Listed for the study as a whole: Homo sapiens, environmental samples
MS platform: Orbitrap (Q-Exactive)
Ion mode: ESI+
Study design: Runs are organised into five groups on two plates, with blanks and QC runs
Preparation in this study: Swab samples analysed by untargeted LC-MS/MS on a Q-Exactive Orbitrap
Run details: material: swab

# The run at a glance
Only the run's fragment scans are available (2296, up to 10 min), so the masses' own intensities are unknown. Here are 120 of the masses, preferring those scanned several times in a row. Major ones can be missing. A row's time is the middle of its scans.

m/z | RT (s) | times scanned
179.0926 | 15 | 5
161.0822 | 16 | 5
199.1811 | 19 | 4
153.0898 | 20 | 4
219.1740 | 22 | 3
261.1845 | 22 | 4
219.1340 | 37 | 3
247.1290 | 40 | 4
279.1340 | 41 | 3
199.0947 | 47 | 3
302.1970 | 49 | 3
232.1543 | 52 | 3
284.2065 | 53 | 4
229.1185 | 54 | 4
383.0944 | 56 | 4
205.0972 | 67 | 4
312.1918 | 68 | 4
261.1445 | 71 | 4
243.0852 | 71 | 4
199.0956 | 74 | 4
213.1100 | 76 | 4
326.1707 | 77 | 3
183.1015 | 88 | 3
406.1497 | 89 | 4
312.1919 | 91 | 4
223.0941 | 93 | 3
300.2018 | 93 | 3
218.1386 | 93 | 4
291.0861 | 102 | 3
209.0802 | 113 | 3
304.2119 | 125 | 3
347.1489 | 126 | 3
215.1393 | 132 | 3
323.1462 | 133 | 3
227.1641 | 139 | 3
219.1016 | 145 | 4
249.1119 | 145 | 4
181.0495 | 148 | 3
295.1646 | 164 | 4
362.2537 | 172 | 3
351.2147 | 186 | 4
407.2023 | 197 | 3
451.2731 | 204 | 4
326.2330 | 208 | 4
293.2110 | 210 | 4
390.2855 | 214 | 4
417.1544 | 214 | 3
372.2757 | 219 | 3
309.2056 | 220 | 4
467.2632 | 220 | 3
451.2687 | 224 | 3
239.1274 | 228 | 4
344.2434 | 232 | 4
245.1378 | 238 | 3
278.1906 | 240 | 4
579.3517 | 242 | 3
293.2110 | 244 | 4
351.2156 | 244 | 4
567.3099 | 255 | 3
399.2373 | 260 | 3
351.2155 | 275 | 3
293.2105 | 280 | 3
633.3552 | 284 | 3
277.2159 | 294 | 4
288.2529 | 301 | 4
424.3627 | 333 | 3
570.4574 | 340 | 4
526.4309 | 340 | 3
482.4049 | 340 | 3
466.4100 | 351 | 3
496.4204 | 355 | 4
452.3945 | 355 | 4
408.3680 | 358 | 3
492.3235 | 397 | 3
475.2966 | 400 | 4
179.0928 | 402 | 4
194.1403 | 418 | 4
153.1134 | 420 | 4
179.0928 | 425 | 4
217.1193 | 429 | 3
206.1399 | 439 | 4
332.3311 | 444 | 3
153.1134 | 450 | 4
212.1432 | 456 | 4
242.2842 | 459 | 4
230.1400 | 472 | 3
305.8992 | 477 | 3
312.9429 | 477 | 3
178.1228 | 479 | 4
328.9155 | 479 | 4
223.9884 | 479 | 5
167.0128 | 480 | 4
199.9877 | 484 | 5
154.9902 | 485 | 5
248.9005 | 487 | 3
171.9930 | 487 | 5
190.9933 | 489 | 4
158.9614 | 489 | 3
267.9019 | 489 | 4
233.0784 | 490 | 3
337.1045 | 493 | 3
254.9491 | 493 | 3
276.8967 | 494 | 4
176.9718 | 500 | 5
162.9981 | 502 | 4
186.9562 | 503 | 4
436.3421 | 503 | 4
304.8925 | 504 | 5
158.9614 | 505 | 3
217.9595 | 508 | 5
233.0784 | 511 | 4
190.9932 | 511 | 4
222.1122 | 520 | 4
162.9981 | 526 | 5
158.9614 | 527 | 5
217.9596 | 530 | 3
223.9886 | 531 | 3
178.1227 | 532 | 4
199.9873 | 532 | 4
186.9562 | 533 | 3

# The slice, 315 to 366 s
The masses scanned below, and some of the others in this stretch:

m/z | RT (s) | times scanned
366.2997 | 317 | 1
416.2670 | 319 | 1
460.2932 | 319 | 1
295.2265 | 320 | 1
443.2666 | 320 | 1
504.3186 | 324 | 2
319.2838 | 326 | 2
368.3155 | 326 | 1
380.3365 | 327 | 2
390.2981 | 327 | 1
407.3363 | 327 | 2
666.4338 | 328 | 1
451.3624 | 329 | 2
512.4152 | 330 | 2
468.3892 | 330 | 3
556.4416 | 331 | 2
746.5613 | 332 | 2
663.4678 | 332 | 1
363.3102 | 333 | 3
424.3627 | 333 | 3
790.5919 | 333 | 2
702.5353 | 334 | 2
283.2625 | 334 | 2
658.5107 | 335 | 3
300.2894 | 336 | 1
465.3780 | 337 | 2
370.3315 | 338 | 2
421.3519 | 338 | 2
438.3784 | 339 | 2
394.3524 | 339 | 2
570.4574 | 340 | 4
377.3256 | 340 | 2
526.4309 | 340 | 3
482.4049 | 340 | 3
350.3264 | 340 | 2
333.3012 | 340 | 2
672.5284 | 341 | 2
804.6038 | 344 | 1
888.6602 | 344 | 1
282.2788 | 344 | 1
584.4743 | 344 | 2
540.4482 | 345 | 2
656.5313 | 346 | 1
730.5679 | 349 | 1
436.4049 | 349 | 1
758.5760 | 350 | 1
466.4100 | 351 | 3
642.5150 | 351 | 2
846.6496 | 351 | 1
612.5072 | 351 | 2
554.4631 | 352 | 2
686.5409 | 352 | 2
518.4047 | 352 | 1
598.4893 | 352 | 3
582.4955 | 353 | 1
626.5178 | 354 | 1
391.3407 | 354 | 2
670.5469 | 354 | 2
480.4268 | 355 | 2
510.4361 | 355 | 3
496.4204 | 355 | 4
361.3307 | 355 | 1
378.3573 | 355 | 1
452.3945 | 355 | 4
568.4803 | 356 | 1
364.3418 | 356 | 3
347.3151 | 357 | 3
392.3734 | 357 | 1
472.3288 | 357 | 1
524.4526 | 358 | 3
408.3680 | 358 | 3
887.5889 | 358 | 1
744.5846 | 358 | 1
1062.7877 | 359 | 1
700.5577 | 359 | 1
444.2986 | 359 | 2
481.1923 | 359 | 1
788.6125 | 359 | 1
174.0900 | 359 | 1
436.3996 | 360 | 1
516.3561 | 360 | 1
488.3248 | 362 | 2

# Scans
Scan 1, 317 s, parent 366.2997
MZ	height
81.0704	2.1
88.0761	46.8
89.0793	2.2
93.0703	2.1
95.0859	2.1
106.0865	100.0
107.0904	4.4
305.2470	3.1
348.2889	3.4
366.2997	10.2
Tentatively the lipid FA 18:3 amide of diethanolamine (C22H39NO3, [M+H]+).

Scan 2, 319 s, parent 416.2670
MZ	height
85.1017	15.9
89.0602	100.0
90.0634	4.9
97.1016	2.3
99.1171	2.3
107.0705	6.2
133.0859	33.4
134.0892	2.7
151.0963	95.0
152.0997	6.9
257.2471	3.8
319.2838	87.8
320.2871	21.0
[M+NH4]+ of C18H38O7S; probably 2-[2-(2-dodecoxyethoxy)ethoxy]ethyl hydrogen sulfate, CCCCCCCCCCCCOCCOCCOCCOS(=O)(=O)O or a near isomer. Likely class: Organic sulfuric acids and derivatives.

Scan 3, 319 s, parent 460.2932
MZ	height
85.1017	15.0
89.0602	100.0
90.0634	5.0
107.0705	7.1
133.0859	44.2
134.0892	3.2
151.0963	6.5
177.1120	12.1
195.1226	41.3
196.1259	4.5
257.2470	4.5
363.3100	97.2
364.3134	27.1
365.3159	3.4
[M+NH4]+ of C20H42O8S; probably CCCCCCCCCCCCOCCOCCOCCOCCOS(=O)(=O)O or a near isomer. Likely class: Organic sulfuric acids and derivatives.

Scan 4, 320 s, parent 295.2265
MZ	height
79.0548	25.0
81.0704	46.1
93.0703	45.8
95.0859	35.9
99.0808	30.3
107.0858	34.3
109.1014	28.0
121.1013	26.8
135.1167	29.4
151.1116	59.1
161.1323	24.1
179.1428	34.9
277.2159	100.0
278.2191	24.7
Mass differences fit H2O to 277.2159. Tentatively the lipid FA 18:3;O (C18H30O3, [M+H]+).

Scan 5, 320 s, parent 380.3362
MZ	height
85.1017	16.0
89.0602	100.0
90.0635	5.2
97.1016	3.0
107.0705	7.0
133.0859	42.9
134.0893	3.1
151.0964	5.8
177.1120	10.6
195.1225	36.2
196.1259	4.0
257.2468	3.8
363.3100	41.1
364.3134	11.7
Mass differences fit NH3 to 363.3100. [M+NH4]+ of C20H42O5; probably 3,6,9,12-Tetraoxatetracosan-1-ol, CCCCCCCCCCCCOCCOCCOCCOCCO or a near isomer. Likely class: Organooxygen compounds.

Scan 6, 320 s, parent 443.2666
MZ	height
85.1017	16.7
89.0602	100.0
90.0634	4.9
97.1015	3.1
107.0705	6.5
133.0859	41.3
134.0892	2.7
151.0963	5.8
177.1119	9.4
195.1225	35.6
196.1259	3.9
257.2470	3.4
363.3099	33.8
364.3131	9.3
Comes out with scan 3, and together they fit one molecule, C20H42O8S, as [M+NH4]+ there and [M+H]+ here. Mass differences fit SO3 to 363.3099. [M+H]+ of C20H42O8S; probably CCCCCCCCCCCCOCCOCCOCCOCCOS(=O)(=O)O or a near isomer. Likely class: Organic sulfuric acids and derivatives.

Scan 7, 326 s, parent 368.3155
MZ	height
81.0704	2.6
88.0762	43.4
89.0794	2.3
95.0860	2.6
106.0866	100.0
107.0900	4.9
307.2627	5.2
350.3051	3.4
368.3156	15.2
Probably FA 18:2 amide of diethanolamine, C22H41NO3, as [M+H]+.

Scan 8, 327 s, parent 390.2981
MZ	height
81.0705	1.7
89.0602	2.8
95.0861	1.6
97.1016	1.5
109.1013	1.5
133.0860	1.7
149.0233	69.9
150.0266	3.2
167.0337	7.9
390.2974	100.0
Comes out with scan 7, and the two masses fit one molecule, C22H41NO3, as [M+H]+ there and [M+Na]+ here. So this ion is probably C22H41NNaO3+.

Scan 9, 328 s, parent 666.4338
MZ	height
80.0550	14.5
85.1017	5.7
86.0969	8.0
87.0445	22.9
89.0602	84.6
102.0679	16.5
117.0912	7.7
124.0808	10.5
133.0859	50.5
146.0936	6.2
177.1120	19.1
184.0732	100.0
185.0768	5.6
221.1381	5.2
Tentatively the lipid PC 25:1;O2 (C33H64NO10P, [M+H]+).

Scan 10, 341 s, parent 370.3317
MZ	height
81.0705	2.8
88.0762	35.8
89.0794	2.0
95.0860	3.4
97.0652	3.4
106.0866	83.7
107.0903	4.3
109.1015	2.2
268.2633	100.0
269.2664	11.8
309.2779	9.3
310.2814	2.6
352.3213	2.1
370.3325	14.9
Lipid FA 18:1 amide of diethanolamine (C22H43NO3, [M+H]+); chains and positions are not fixed.

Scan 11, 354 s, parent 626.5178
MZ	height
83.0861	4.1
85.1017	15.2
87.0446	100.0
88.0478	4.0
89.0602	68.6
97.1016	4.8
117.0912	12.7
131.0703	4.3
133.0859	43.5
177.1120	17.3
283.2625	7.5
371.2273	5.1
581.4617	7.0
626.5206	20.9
Ion C33H72NO9+, likely [M+NH4]+ of C33H68O9; structure open. Likely class: Organooxygen compounds.
Chance of each structure for C33H68O9 [M+NH4]+: CCCCCCCCCCCCCCCCCOCCOCCOCCOCCOCCOCCOCCOCCO, p=44%; CCCCCCCCCCCCCCCOCCOCCOCCOCCOCCOCCOCCOCCOCC, p=3%; none of these, p=53%

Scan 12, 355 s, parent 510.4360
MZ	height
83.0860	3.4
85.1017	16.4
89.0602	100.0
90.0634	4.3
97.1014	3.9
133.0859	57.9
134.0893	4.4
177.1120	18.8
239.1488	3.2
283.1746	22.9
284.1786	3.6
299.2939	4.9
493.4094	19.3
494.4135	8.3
Mass differences fit NH3 to 493.4094. [M+NH4]+ of C27H56O7; a weak lead is CCCCCCCCCCCCCCCOCCOCCOCCOCCOCCOCCO or something close to it. Likely class: Organooxygen compounds.

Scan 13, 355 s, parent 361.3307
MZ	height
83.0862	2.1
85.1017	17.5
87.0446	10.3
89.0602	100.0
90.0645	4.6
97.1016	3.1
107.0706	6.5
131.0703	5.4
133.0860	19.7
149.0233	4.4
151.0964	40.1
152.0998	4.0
[M+H]+ of C21H44O4; probably 2-[2-(2-pentadecoxyethoxy)ethoxy]ethanol, CCCCCCCCCCCCCCCOCCOCCOCCO or a near isomer. Likely class: Organooxygen compounds.

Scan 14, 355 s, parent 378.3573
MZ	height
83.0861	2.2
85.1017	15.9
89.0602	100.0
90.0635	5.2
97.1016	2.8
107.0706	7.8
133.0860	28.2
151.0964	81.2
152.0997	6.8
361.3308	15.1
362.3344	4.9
Elutes with scan 13, and together they fit one molecule, C21H44O4, as [M+H]+ there and [M+NH4]+ here. Mass differences fit NH3 to 361.3308. [M+NH4]+ of C21H44O4; a weak lead is 2-[2-(2-pentadecoxyethoxy)ethoxy]ethanol, CCCCCCCCCCCCCCCOCCOCCOCCO or something close to it. Likely class: Organooxygen compounds.

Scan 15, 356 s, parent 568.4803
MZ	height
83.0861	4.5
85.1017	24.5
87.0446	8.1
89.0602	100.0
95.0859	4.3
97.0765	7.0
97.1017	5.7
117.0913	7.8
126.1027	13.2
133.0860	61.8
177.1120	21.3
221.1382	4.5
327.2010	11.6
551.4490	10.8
[M+NH4]+ of C30H62O8; a weak lead is CCCCCCCCCCCCCCCCOCCOCCOCCOCCOCCOCCOCCO or something close to it. Likely class: Organooxygen compounds.

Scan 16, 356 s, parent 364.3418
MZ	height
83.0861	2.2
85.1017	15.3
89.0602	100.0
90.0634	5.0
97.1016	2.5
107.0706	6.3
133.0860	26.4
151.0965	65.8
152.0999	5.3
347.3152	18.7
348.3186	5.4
Mass differences fit NH3 to 347.3152. [M+NH4]+ of C20H42O4; a weak lead is 2-[2-(2-tetradecoxyethoxy)ethoxy]ethanol, CCCCCCCCCCCCCCOCCOCCOCCO or something close to it. Likely class: Organooxygen compounds.

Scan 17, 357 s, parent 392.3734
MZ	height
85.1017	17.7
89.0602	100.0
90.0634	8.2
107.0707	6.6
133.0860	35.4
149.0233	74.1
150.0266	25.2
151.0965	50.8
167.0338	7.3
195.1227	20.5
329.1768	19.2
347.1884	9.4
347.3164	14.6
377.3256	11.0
Mass differences fit C2H7N to 347.3164. Ion C22H50NO4+, likely [M+NH4]+ of C22H46O4; structure open.
Chance of each structure for C22H46O4 [M+NH4]+: 2-[2-(2-hexadecoxyethoxy)ethoxy]ethanol, CCCCCCCCCCCCCCCCOCCOCCOCCO, p=41%; none of these, p=59%

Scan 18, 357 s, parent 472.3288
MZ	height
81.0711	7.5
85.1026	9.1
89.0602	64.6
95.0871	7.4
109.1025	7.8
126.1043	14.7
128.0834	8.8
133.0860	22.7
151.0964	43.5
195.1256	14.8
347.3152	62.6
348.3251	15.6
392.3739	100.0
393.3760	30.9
Mass differences fit SO3 to 392.3739. Small ions: 133.0860 C6H13O3+, 89.0602 C4H9O2+. No confident formula. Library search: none.

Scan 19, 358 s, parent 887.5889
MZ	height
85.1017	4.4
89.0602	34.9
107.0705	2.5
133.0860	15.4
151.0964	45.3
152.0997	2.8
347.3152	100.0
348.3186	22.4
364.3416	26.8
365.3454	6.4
Small ions: 133.0860 C6H13O3+, 89.0602 C4H9O2+. No confident formula. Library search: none.

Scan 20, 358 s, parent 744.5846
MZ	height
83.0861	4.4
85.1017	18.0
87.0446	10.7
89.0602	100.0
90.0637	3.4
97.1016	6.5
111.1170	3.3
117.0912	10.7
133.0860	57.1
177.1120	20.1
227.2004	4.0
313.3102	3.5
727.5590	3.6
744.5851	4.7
[M+NH4]+ of C38H78O12; a weak lead is CCCCCCCCCCCCCCCCOCCOCCOCCOCCOCCOCCOCCOCCOCCOCCOCCO or something close to it. Likely class: Organooxygen compounds.

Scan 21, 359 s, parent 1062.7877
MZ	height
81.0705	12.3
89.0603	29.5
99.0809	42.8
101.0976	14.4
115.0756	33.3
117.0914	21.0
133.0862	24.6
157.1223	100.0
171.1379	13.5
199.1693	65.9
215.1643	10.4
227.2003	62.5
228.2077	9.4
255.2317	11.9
Ion formula probably C54H112NO18+. This ion alone may not settle the call.

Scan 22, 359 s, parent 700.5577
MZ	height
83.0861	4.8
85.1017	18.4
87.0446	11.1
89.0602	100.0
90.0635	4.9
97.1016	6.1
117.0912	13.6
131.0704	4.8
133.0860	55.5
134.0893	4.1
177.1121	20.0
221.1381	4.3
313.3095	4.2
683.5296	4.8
[M+NH4]+ of C36H74O11; a weak lead is CCCCCCCCCCCCCCCCOCCOCCOCCOCCOCCOCCOCCOCCOCCOCCO or something close to it. Likely class: Organooxygen compounds.

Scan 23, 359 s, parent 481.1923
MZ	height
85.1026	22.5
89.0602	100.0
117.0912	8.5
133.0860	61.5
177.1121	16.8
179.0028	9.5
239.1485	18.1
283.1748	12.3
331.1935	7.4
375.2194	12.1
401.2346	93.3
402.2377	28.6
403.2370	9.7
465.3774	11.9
Mass differences fit SO3 to 401.2346. Small ions: 133.0860 C6H13O3+, 117.0912 C6H13O2+, 89.0602 C4H9O2+. No confident formula. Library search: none.

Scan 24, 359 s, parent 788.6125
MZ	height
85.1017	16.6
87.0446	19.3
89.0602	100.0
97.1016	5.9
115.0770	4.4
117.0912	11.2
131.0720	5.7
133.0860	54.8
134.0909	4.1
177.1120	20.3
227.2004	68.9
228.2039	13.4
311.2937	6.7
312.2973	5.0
[M+NH4]+ of C40H82O13; a weak lead is CCCCCCCCCCCCCCCCOCCOCCOCCOCCOCCOCCOCCOCCOCCOCCOCCOCCO or something close to it. Likely class: Organooxygen compounds.
Chance of each structure for C40H82O13 [M+NH4]+: CCCCCCCCCCCCCCCCOCCOCCOCCOCCOCCOCCOCCOCCOCCOCCOCCOCCO, p=38%; CCCCCCCCC(CCCCCC)COCCOCCOCCOCCOCCOCCOCCOCCOCCOCCOCCOCCO, p=5%; CCCCCCCCCCCCC(CC)COCCOCCOCCOCCOCCOCCOCCOCCOCCOCCOCCOCCO, p=4%; none of these, p=53%

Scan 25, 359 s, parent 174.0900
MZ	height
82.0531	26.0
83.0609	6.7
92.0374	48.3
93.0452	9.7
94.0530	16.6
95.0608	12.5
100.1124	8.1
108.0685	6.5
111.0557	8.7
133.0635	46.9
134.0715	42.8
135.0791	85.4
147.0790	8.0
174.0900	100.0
Small ions: 95.0608 C5H7N2+. No confident formula. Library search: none.

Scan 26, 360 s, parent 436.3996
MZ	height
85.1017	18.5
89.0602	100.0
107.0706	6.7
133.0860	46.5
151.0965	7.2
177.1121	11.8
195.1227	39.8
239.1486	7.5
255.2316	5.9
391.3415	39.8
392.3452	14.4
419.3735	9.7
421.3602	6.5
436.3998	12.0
Mass differences fit C2H7N to 391.3415. [M+NH4]+ of C24H50O5; a weak lead is 2-[2-[2-(2-hexadecoxyethoxy)ethoxy]ethoxy]ethanol, CCCCCCCCCCCCCCCCOCCOCCOCCOCCO or something close to it.

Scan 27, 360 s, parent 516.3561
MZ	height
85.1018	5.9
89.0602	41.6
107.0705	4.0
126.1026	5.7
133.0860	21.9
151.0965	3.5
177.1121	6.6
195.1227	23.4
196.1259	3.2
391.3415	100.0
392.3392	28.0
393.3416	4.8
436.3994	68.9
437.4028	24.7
Mass differences fit SO3 to 436.3994. Ion formula probably C24H54NO8S+. The call may need more than this one scan.

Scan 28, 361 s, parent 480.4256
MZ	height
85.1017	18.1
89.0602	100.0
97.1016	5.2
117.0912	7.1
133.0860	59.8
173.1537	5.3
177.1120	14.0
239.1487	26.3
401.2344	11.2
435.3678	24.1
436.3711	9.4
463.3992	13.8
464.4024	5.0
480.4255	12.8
Mass differences fit NH3 to 463.3992, C2H7N to 435.3678. [M+NH4]+ of C26H54O6; a weak lead is 2-[2-[2-[2-(2-hexadecoxyethoxy)ethoxy]ethoxy]ethoxy]ethanol, CCCCCCCCCCCCCCCCOCCOCCOCCOCCOCCO or something close to it.

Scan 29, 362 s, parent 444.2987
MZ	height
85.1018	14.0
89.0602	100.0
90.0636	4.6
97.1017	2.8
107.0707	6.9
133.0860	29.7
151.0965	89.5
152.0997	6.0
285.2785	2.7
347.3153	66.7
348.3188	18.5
[M+NH4]+ of C20H42O7S; probably 2-[2-(2-tetradecoxyethoxy)ethoxy]ethyl hydrogen sulfate, CCCCCCCCCCCCCCOCCOCCOCCOS(=O)(=O)O or a near isomer. Likely class: Organic sulfuric acids and derivatives.

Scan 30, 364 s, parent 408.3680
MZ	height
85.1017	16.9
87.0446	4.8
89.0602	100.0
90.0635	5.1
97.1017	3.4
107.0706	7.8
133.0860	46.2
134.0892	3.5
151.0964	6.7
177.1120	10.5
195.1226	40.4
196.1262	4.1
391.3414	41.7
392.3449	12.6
Mass differences fit NH3 to 391.3414. [M+NH4]+ of C22H46O5; a weak lead is 2-[2-[2-(2-tetradecoxyethoxy)ethoxy]ethoxy]ethanol, CCCCCCCCCCCCCCOCCOCCOCCOCCO or something close to it. Likely class: Organooxygen compounds.

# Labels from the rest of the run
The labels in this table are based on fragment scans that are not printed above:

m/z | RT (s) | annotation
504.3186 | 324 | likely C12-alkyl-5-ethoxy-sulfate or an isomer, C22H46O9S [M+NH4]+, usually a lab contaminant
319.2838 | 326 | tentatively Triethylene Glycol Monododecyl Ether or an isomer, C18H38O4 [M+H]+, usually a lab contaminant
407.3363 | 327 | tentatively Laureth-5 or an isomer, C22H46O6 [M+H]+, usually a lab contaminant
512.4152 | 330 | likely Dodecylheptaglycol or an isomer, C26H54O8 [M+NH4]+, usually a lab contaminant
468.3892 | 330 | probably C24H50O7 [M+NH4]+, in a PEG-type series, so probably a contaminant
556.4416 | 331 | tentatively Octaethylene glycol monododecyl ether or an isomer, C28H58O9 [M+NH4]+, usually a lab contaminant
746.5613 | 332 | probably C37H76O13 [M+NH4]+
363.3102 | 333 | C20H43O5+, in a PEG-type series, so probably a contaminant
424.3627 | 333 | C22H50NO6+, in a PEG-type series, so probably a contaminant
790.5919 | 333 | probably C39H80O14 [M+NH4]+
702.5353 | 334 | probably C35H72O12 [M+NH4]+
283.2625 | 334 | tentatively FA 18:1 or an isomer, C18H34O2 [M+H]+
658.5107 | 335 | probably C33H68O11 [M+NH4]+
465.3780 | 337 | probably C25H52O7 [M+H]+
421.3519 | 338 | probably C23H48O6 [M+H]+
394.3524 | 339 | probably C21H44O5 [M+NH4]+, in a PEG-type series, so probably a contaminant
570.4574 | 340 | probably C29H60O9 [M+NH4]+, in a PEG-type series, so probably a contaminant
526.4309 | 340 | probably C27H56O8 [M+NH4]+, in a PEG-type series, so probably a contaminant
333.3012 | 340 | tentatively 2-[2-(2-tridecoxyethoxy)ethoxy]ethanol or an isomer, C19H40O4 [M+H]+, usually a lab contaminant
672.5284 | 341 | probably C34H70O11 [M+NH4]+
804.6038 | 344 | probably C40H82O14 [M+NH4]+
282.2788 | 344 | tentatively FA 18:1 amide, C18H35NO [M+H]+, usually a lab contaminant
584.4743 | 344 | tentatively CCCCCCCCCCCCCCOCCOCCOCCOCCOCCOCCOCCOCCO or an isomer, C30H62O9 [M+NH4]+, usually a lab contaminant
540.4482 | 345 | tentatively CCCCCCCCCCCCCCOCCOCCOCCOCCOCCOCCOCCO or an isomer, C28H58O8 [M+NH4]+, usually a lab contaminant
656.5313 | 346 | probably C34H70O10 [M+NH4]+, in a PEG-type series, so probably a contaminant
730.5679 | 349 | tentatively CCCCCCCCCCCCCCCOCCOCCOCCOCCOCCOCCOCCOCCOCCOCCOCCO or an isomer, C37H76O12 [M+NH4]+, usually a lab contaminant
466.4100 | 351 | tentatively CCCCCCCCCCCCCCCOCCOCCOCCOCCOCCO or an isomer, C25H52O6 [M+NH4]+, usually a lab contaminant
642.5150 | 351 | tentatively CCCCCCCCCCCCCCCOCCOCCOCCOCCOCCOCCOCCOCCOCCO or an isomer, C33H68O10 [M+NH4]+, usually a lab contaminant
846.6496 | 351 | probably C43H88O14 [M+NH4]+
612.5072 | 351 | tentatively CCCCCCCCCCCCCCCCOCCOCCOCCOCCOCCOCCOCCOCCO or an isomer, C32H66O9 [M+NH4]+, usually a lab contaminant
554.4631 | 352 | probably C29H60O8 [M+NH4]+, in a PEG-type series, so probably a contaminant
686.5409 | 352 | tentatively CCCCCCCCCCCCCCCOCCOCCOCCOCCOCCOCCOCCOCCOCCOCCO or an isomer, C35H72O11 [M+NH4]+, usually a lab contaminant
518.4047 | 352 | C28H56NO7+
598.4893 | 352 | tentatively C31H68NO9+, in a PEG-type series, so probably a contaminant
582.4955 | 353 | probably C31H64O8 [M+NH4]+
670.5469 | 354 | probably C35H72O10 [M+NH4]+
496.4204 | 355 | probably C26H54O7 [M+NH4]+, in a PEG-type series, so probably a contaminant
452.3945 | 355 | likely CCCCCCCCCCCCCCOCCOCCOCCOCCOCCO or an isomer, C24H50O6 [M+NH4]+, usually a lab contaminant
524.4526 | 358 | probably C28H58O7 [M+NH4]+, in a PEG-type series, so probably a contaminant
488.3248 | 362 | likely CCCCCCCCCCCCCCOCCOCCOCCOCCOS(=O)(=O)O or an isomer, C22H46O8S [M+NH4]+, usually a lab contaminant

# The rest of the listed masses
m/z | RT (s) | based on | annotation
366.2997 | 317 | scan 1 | tentatively FA 18:3 amide of diethanolamine, C22H39NO3 [M+H]+
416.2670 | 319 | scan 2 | likely 2-[2-(2-dodecoxyethoxy)ethoxy]ethyl hydrogen sulfate or an isomer, C18H38O7S [M+NH4]+, usually a lab contaminant
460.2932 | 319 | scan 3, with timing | probably [M+NH4]+ of the molecule that gives 443.2666 (likely CCCCCCCCCCCCOCCOCCOCCOCCOS(=O)(=O)O or an isomer), usually a lab contaminant
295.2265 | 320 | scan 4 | tentatively FA 18:3;O, C18H30O3 [M+H]+
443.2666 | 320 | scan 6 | likely CCCCCCCCCCCCOCCOCCOCCOCCOS(=O)(=O)O or an isomer, C20H42O8S [M+H]+, usually a lab contaminant
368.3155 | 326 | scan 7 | likely FA 18:2 amide of diethanolamine, C22H41NO3 [M+H]+, usually a lab contaminant
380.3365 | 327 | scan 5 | likely 3,6,9,12-Tetraoxatetracosan-1-ol or an isomer, C20H42O5 [M+NH4]+, usually a lab contaminant
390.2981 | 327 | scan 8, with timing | probably [M+Na]+ of the molecule that gives 368.3155 (likely FA 18:2 amide of diethanolamine), usually a lab contaminant
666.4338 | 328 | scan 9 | tentatively PC 25:1;O2, C33H64NO10P [M+H]+
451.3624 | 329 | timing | probably [M+H]+ of the molecule that gives 468.3892 (C24H50O7), in a PEG-type series, so probably a contaminant
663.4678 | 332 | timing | probably [M+Na]+ of the molecule that gives 658.5107 (C33H68O11)
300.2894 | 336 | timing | probably [M+NH4]+ of the molecule that gives 283.2625 (tentatively FA 18:1 or an isomer)
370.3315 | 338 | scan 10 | FA 18:1 amide of diethanolamine, C22H43NO3 [M+H]+, usually a lab contaminant
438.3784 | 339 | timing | probably [M+NH4]+ of the molecule that gives 421.3519 (C23H48O6)
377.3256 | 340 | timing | probably [M+H]+ of the molecule that gives 394.3524 (C21H44O5), in a PEG-type series, so probably a contaminant
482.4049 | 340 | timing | probably [M+NH4]+ of the molecule that gives 465.3780 (C25H52O7)
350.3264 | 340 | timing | probably [M+NH4]+ of the molecule that gives 333.3012 (tentatively 2-[2-(2-tridecoxyethoxy)ethoxy]ethanol or an isomer), usually a lab contaminant
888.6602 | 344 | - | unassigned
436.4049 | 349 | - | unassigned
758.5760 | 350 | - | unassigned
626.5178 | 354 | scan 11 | probably C33H68O9 [M+NH4]+
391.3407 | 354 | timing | probably [M+H]+ of the molecule that gives 408.3680 (C22H46O5), usually a lab contaminant
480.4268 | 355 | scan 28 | tentatively 2-[2-[2-[2-(2-hexadecoxyethoxy)ethoxy]ethoxy]ethoxy]ethanol or an isomer, C26H54O6 [M+NH4]+, usually a lab contaminant
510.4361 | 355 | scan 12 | tentatively CCCCCCCCCCCCCCCOCCOCCOCCOCCOCCOCCO or an isomer, C27H56O7 [M+NH4]+, usually a lab contaminant
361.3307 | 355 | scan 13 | likely 2-[2-(2-pentadecoxyethoxy)ethoxy]ethanol or an isomer, C21H44O4 [M+H]+, usually a lab contaminant
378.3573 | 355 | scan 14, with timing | probably [M+NH4]+ of the molecule that gives 361.3307 (likely 2-[2-(2-pentadecoxyethoxy)ethoxy]ethanol or an isomer), usually a lab contaminant
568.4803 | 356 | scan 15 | tentatively CCCCCCCCCCCCCCCCOCCOCCOCCOCCOCCOCCOCCO or an isomer, C30H62O8 [M+NH4]+, usually a lab contaminant
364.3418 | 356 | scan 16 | tentatively 2-[2-(2-tetradecoxyethoxy)ethoxy]ethanol or an isomer, C20H42O4 [M+NH4]+, usually a lab contaminant
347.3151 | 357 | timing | probably [M+H]+ of the molecule that gives 364.3418 (tentatively 2-[2-(2-tetradecoxyethoxy)ethoxy]ethanol or an isomer), usually a lab contaminant
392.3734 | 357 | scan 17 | probably C22H46O4 [M+NH4]+, in a PEG-type series, so probably a contaminant
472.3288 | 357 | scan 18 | unassigned
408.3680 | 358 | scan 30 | tentatively 2-[2-[2-(2-tetradecoxyethoxy)ethoxy]ethoxy]ethanol or an isomer, C22H46O5 [M+NH4]+, usually a lab contaminant
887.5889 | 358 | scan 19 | unassigned
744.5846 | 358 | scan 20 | tentatively CCCCCCCCCCCCCCCCOCCOCCOCCOCCOCCOCCOCCOCCOCCOCCOCCO or an isomer, C38H78O12 [M+NH4]+, usually a lab contaminant
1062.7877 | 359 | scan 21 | tentatively C54H112NO18+
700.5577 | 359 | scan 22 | tentatively CCCCCCCCCCCCCCCCOCCOCCOCCOCCOCCOCCOCCOCCOCCOCCO or an isomer, C36H74O11 [M+NH4]+, usually a lab contaminant
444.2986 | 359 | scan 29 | likely 2-[2-(2-tetradecoxyethoxy)ethoxy]ethyl hydrogen sulfate or an isomer, C20H42O7S [M+NH4]+, usually a lab contaminant
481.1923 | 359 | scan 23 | unassigned
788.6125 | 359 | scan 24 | tentatively CCCCCCCCCCCCCCCCOCCOCCOCCOCCOCCOCCOCCOCCOCCOCCOCCOCCO or an isomer, C40H82O13 [M+NH4]+, usually a lab contaminant
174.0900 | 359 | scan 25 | unassigned
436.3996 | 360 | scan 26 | tentatively 2-[2-[2-(2-hexadecoxyethoxy)ethoxy]ethoxy]ethanol or an isomer, C24H50O5 [M+NH4]+, usually a lab contaminant
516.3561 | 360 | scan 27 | tentatively C24H54NO8S+

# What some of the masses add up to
- At 320 s, 2 masses probably come from one molecule, likely CCCCCCCCCCCCOCCOCCOCCOCCOS(=O)(=O)O or an isomer (C20H42O8S), usually a lab contaminant: 443.2666 [M+H]+ and 460.2932 [M+NH4]+.
- At 326 s, 2 masses probably come from one molecule, likely FA 18:2 amide of diethanolamine (C22H41NO3), usually a lab contaminant: 368.3155 [M+H]+ and 390.2981 [M+Na]+.
- At 330 s, 2 masses probably come from one molecule, C24H50O7, in a PEG-type series, so probably a contaminant: 468.3892 [M+NH4]+ and 451.3624 [M+H]+.
- At 334 s, 2 masses probably come from one molecule, tentatively FA 18:1 or an isomer (C18H34O2): 283.2625 [M+H]+ and 300.2894 [M+NH4]+.
- At 335 s, 2 masses probably come from one molecule, C33H68O11: 658.5107 [M+NH4]+ and 663.4678 [M+Na]+.
- At 337 s, 2 masses probably come from one molecule, C25H52O7: 465.3780 [M+H]+ and 482.4049 [M+NH4]+.
- At 338 s, 2 masses probably come from one molecule, C23H48O6: 421.3519 [M+H]+ and 438.3784 [M+NH4]+.
- At 339 s, 2 masses probably come from one molecule, C21H44O5, in a PEG-type series, so probably a contaminant: 394.3524 [M+NH4]+ and 377.3256 [M+H]+.
- At 340 s, 2 masses probably come from one molecule, tentatively 2-[2-(2-tridecoxyethoxy)ethoxy]ethanol or an isomer (C19H40O4), usually a lab contaminant: 333.3012 [M+H]+ and 350.3264 [M+NH4]+.
- At 355 s, 2 masses probably come from one molecule, likely 2-[2-(2-pentadecoxyethoxy)ethoxy]ethanol or an isomer (C21H44O4), usually a lab contaminant: 361.3307 [M+H]+ and 378.3573 [M+NH4]+.
- At 356 s, 2 masses probably come from one molecule, tentatively 2-[2-(2-tetradecoxyethoxy)ethoxy]ethanol or an isomer (C20H42O4), usually a lab contaminant: 364.3418 [M+NH4]+ and 347.3151 [M+H]+.
- At 358 s, 2 masses probably come from one molecule, tentatively 2-[2-[2-(2-tetradecoxyethoxy)ethoxy]ethoxy]ethanol or an isomer (C22H46O5), usually a lab contaminant: 408.3680 [M+NH4]+ and 391.3407 [M+H]+.